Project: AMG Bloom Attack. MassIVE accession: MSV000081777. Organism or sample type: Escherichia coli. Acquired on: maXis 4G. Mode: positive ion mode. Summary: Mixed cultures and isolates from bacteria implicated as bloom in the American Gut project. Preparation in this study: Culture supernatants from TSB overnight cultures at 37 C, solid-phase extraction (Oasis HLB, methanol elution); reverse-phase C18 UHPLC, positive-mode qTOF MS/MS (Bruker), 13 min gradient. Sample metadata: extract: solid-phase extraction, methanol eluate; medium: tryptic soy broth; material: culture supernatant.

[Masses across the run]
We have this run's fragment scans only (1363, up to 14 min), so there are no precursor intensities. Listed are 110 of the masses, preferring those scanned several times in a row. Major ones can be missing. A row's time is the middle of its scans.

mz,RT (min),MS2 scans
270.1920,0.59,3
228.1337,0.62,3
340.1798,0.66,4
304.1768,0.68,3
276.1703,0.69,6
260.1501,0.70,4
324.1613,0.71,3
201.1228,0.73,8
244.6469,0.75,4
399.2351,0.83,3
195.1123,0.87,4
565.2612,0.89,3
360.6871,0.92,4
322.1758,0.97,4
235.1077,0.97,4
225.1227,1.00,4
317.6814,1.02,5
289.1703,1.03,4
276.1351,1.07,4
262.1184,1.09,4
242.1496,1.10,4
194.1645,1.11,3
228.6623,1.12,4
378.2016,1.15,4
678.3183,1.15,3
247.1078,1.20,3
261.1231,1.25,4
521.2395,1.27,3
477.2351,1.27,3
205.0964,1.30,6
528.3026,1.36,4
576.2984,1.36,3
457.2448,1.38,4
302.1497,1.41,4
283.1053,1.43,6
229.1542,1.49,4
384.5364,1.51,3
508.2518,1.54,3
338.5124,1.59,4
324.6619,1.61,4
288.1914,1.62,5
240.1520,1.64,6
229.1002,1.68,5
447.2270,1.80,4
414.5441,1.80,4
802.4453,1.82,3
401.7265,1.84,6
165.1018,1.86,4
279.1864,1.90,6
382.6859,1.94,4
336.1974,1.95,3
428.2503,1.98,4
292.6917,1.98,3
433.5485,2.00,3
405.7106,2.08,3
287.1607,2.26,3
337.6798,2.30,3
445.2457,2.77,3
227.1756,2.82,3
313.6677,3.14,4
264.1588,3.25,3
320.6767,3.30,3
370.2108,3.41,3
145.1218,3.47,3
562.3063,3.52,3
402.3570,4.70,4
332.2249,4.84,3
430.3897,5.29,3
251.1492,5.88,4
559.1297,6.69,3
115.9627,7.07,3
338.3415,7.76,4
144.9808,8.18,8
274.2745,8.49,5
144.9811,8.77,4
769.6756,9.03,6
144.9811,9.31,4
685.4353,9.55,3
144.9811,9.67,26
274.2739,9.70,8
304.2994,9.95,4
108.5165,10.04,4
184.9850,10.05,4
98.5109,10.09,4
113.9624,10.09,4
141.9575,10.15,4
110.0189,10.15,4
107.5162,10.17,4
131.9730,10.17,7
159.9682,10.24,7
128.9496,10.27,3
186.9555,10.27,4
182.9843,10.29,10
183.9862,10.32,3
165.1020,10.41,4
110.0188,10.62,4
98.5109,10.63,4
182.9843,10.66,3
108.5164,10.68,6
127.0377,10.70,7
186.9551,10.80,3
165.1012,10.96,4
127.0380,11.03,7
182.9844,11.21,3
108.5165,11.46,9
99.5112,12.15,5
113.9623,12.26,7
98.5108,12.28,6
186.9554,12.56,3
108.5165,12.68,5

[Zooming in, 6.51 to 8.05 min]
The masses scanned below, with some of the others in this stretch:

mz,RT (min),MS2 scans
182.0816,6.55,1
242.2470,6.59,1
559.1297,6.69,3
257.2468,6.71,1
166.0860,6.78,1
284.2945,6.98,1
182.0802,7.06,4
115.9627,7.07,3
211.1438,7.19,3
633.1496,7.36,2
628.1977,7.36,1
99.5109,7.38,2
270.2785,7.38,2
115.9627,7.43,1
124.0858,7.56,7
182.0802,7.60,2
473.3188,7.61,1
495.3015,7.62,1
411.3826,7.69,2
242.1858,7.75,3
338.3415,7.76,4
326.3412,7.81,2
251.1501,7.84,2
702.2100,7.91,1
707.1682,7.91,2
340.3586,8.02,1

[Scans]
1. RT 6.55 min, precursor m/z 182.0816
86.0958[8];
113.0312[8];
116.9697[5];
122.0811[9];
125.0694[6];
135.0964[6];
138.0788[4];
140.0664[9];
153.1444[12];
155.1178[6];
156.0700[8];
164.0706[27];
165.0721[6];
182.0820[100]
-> Ion C9H12NO3+, likely [M+H]+ of C9H11NO3; structure open.

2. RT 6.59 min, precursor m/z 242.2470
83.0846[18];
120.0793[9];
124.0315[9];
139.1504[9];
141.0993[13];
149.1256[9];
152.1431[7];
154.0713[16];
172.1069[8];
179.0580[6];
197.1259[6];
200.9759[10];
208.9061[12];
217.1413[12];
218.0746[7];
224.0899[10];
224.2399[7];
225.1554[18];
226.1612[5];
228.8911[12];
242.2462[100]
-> Ion formula C15H32NO+; adduct and structure open. A better scan would help confirm this.

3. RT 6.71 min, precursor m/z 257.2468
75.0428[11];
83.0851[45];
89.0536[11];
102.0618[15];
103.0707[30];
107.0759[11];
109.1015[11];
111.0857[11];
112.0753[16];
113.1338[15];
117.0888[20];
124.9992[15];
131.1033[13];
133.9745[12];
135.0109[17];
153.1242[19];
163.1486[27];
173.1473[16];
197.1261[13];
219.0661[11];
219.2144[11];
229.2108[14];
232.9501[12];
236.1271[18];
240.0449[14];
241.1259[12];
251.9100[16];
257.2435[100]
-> By mass alone: 113.1338 C8H17+, 83.0851 C6H11+, 75.0428 C3H7O2+. Formula: undetermined. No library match.

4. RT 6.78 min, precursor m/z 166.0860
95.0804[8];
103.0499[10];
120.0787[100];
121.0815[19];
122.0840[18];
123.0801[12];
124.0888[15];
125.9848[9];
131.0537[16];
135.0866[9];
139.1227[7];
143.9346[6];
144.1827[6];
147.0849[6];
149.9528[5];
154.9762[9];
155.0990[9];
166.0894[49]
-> Ion formula C9H12NO2+; adduct and structure open.

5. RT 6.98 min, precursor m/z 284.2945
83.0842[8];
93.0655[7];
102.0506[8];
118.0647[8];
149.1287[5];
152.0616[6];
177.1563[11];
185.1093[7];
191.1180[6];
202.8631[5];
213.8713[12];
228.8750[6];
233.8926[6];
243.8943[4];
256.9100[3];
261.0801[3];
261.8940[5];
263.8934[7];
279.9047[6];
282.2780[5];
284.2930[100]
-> Ion formula C18H38NO+; adduct and structure open. A better scan would help confirm this.

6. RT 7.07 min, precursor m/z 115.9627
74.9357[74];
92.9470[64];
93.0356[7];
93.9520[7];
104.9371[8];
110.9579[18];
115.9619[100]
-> Likely inorganic or metal-containing ion.

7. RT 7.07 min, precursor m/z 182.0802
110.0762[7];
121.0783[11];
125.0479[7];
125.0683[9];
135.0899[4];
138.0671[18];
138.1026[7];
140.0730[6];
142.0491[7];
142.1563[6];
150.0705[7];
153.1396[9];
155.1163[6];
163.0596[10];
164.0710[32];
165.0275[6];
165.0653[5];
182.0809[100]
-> Ion formula C9H12NO3+; adduct and structure open. A better scan would help confirm this.

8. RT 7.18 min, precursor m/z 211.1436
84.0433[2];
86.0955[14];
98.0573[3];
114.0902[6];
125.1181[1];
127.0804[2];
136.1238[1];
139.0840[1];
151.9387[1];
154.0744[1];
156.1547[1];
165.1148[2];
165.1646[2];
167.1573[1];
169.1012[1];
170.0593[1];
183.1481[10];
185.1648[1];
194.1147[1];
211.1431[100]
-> Ion C11H19N2O2+, likely [M+H]+ of C11H18N2O2; structure open.
Peak formulas, by exact mass: 84.0433 C4H6NO+ (C7H13NO lost); 86.0955 C5H12N+ (C6H7NO2 lost); 114.0902 C6H12NO+ (C5H7NO lost); 183.1481 C10H19N2O+ (CO lost); 211.1431 precursor
Chance of each structure for C11H18N2O2 [M+H]+: 22% Cyclo(proline-leucine), CC(C)CC1NC(=O)C2CCCN2C1=O; 6% CCCCC1NC(=O)C2CCCN2C1=O; 72% not listed

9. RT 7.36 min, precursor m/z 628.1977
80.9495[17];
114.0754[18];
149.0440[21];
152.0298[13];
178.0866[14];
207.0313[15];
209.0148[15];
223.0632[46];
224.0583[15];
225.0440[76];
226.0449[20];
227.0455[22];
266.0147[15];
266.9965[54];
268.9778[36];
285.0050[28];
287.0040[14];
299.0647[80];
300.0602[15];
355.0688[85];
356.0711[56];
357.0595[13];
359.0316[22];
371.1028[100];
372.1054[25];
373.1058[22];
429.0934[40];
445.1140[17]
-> Likely siloxane background ion. A better scan would help confirm this.

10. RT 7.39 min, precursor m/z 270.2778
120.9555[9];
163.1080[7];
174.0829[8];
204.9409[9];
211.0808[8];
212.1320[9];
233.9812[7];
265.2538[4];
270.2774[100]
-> Tentative composition C17H36NO+. A better scan would help confirm this.

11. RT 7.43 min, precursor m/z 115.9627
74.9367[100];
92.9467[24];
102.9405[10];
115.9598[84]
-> Likely inorganic or metal-containing ion. A better scan would help confirm this.

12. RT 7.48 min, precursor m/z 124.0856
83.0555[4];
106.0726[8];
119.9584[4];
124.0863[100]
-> Ion formula C6H10N3+; adduct and structure open. A better scan would help confirm this.

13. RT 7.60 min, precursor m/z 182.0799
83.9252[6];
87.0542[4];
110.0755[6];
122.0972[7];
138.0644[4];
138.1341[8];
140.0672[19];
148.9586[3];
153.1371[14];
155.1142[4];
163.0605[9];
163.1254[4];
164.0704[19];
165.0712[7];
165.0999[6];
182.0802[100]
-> Ion formula C9H12NO3+; adduct and structure open. A better scan would help confirm this.

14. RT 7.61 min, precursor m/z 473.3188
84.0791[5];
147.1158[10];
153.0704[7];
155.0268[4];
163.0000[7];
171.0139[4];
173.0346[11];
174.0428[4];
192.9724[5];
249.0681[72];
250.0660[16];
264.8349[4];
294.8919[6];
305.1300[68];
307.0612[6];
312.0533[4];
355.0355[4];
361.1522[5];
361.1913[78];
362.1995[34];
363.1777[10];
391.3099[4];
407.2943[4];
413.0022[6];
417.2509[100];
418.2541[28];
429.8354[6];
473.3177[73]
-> Ion C29H46O3P+, likely [M+H]+ of C29H45O3P; structure open. Class: Benzene and substituted derivatives.
Peak formulas, by exact mass: 147.1158 C11H15+; 153.0704 C12H9+; 173.0346 C7H10O3P+; 305.1300 C17H22O3P+ (C12H24 lost); 361.1913 C21H30O3P+ (C8H16 lost); 417.2509 C25H38O3P+ (C4H8 lost); 473.3177 precursor
Chance of each structure for C29H45O3P [M+H]+: 25% CC(C)(C)c1ccc(OP(C)(=O)Oc2ccc(C(C)(C)C)cc2C(C)(C)C)c(C(C)(C)C)c1; 14% bis(2,4-ditert-butylphenyl) methyl phosphite, COP(Oc1ccc(C(C)(C)C)cc1C(C)(C)C)Oc1ccc(C(C)(C)C)cc1C(C)(C)C; 11% Cc1cc(C(C)(C)C)c(OP(O)Oc2ccc(C(C)(C)C)cc2C(C)(C)C)c(C(C)(C)C)c1; 50% not listed

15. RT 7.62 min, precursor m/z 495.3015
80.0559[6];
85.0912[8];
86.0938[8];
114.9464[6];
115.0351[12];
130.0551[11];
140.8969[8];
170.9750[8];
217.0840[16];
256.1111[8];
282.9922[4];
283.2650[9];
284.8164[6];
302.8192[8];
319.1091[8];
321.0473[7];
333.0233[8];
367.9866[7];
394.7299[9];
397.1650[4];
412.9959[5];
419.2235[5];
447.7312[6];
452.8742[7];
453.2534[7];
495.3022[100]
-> Comes out with scan 14, and together they fit one molecule, C29H45O3P, as [M+H]+ there and [M+Na]+ here. The ion is then C29H45NaO3P+.

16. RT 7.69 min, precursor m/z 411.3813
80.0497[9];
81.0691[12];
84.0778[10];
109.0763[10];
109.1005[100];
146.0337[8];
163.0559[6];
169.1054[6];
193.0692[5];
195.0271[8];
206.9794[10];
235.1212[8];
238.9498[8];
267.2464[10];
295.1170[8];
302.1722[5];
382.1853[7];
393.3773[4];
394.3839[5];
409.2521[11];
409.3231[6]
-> Ion formula C26H51O3+; adduct and structure open. A better scan would help confirm this.
Peak formulas, by exact mass: 81.0691 C6H9+; 109.1005 C8H13+

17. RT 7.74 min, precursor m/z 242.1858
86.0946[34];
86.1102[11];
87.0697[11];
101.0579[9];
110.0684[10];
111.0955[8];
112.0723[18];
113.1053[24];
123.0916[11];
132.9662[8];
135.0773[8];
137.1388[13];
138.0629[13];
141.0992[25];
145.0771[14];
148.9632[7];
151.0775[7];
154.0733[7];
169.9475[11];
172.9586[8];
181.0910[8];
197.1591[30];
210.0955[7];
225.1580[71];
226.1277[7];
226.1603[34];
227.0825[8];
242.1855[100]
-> Tentative composition C12H24N3O2+. A better scan would help confirm this.

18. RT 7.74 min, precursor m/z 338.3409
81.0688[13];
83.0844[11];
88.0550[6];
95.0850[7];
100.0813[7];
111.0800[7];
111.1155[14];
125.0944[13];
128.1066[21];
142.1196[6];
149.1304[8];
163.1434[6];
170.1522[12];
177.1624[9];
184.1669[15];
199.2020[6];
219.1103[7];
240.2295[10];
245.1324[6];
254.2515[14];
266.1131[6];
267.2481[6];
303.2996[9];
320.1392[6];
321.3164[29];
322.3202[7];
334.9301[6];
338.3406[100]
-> Probably FA 22:1 amide, C22H43NO, as [M+H]+.

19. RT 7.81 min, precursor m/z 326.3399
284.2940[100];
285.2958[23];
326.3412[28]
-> Ion C21H44NO+, likely [M+H]+ of C21H43NO; structure open. A better scan would help confirm this.
Peak formulas, by exact mass: 284.2940 C18H38NO+ (C3H6 lost); 326.3412 precursor
Chance of each structure for C21H43NO [M+H]+: 39% N-propan-2-yloctadecanamide, CCCCCCCCCCCCCCCCCC(=O)NC(C)C; 61% not listed

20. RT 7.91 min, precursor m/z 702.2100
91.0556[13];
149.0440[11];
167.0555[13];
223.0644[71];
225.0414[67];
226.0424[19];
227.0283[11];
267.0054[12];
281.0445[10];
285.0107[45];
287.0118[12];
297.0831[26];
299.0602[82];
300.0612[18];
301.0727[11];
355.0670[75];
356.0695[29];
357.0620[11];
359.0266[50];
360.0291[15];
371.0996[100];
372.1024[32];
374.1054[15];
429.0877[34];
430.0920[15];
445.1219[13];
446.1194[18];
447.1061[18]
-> Likely siloxane background ion.

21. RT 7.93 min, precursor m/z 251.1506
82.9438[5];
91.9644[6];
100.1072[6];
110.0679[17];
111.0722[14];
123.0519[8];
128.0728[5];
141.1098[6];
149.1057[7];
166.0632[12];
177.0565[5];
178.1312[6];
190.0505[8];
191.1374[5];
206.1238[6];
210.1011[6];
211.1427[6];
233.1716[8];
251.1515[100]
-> Tentative composition C12H19N4O2+. A better scan would help confirm this.

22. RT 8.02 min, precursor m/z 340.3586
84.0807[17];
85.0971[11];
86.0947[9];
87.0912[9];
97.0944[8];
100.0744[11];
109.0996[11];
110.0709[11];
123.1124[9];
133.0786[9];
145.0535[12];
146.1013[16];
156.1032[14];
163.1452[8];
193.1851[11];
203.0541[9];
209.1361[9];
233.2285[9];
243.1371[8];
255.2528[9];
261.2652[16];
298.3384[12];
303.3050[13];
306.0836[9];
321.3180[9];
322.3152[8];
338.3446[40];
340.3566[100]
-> Tentative composition C22H46NO+. A better scan would help confirm this.

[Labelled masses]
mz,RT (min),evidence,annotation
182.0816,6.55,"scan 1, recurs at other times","probably C9H11NO3 [M+H]+ (perhaps background, or a peak's tail)"
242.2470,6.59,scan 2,probably C15H32NO+
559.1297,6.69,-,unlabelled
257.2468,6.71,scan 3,unlabelled
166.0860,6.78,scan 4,probably C9H12NO2+
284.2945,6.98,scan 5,probably C18H38NO+
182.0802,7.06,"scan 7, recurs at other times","probably C9H12NO3+ (perhaps background, or a peak's tail)"
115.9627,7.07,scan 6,probably an inorganic or metal-containing ion
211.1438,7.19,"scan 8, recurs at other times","probably C11H18N2O2 [M+H]+ (perhaps background, or a peak's tail)"
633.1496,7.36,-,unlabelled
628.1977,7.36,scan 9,probably a siloxane background ion
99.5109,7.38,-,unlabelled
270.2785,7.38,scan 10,tentatively C17H36NO+
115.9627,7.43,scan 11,probably an inorganic or metal-containing ion
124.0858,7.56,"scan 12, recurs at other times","probably C6H10N3+ (perhaps background, or a peak's tail)"
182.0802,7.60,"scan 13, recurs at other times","probably C9H12NO3+ (perhaps background, or a peak's tail)"
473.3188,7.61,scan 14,probably C29H45O3P [M+H]+
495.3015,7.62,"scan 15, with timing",probably [M+Na]+ of the molecule that gives 473.3188 (C29H45O3P)
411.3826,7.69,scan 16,probably C26H51O3+
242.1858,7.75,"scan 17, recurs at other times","tentatively C12H24N3O2+ (perhaps background, or a peak's tail)"
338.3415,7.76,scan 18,"likely FA 22:1 amide, C22H43NO [M+H]+, usually a lab contaminant"
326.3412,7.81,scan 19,probably C21H43NO [M+H]+
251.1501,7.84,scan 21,tentatively C12H19N4O2+
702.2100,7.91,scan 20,probably a siloxane background ion
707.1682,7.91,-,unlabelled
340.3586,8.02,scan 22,tentatively C22H46NO+

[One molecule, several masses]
- At 7.61 min, 2 masses probably come from one molecule, C29H45O3P: 473.3188 [M+H]+ and 495.3015 [M+Na]+.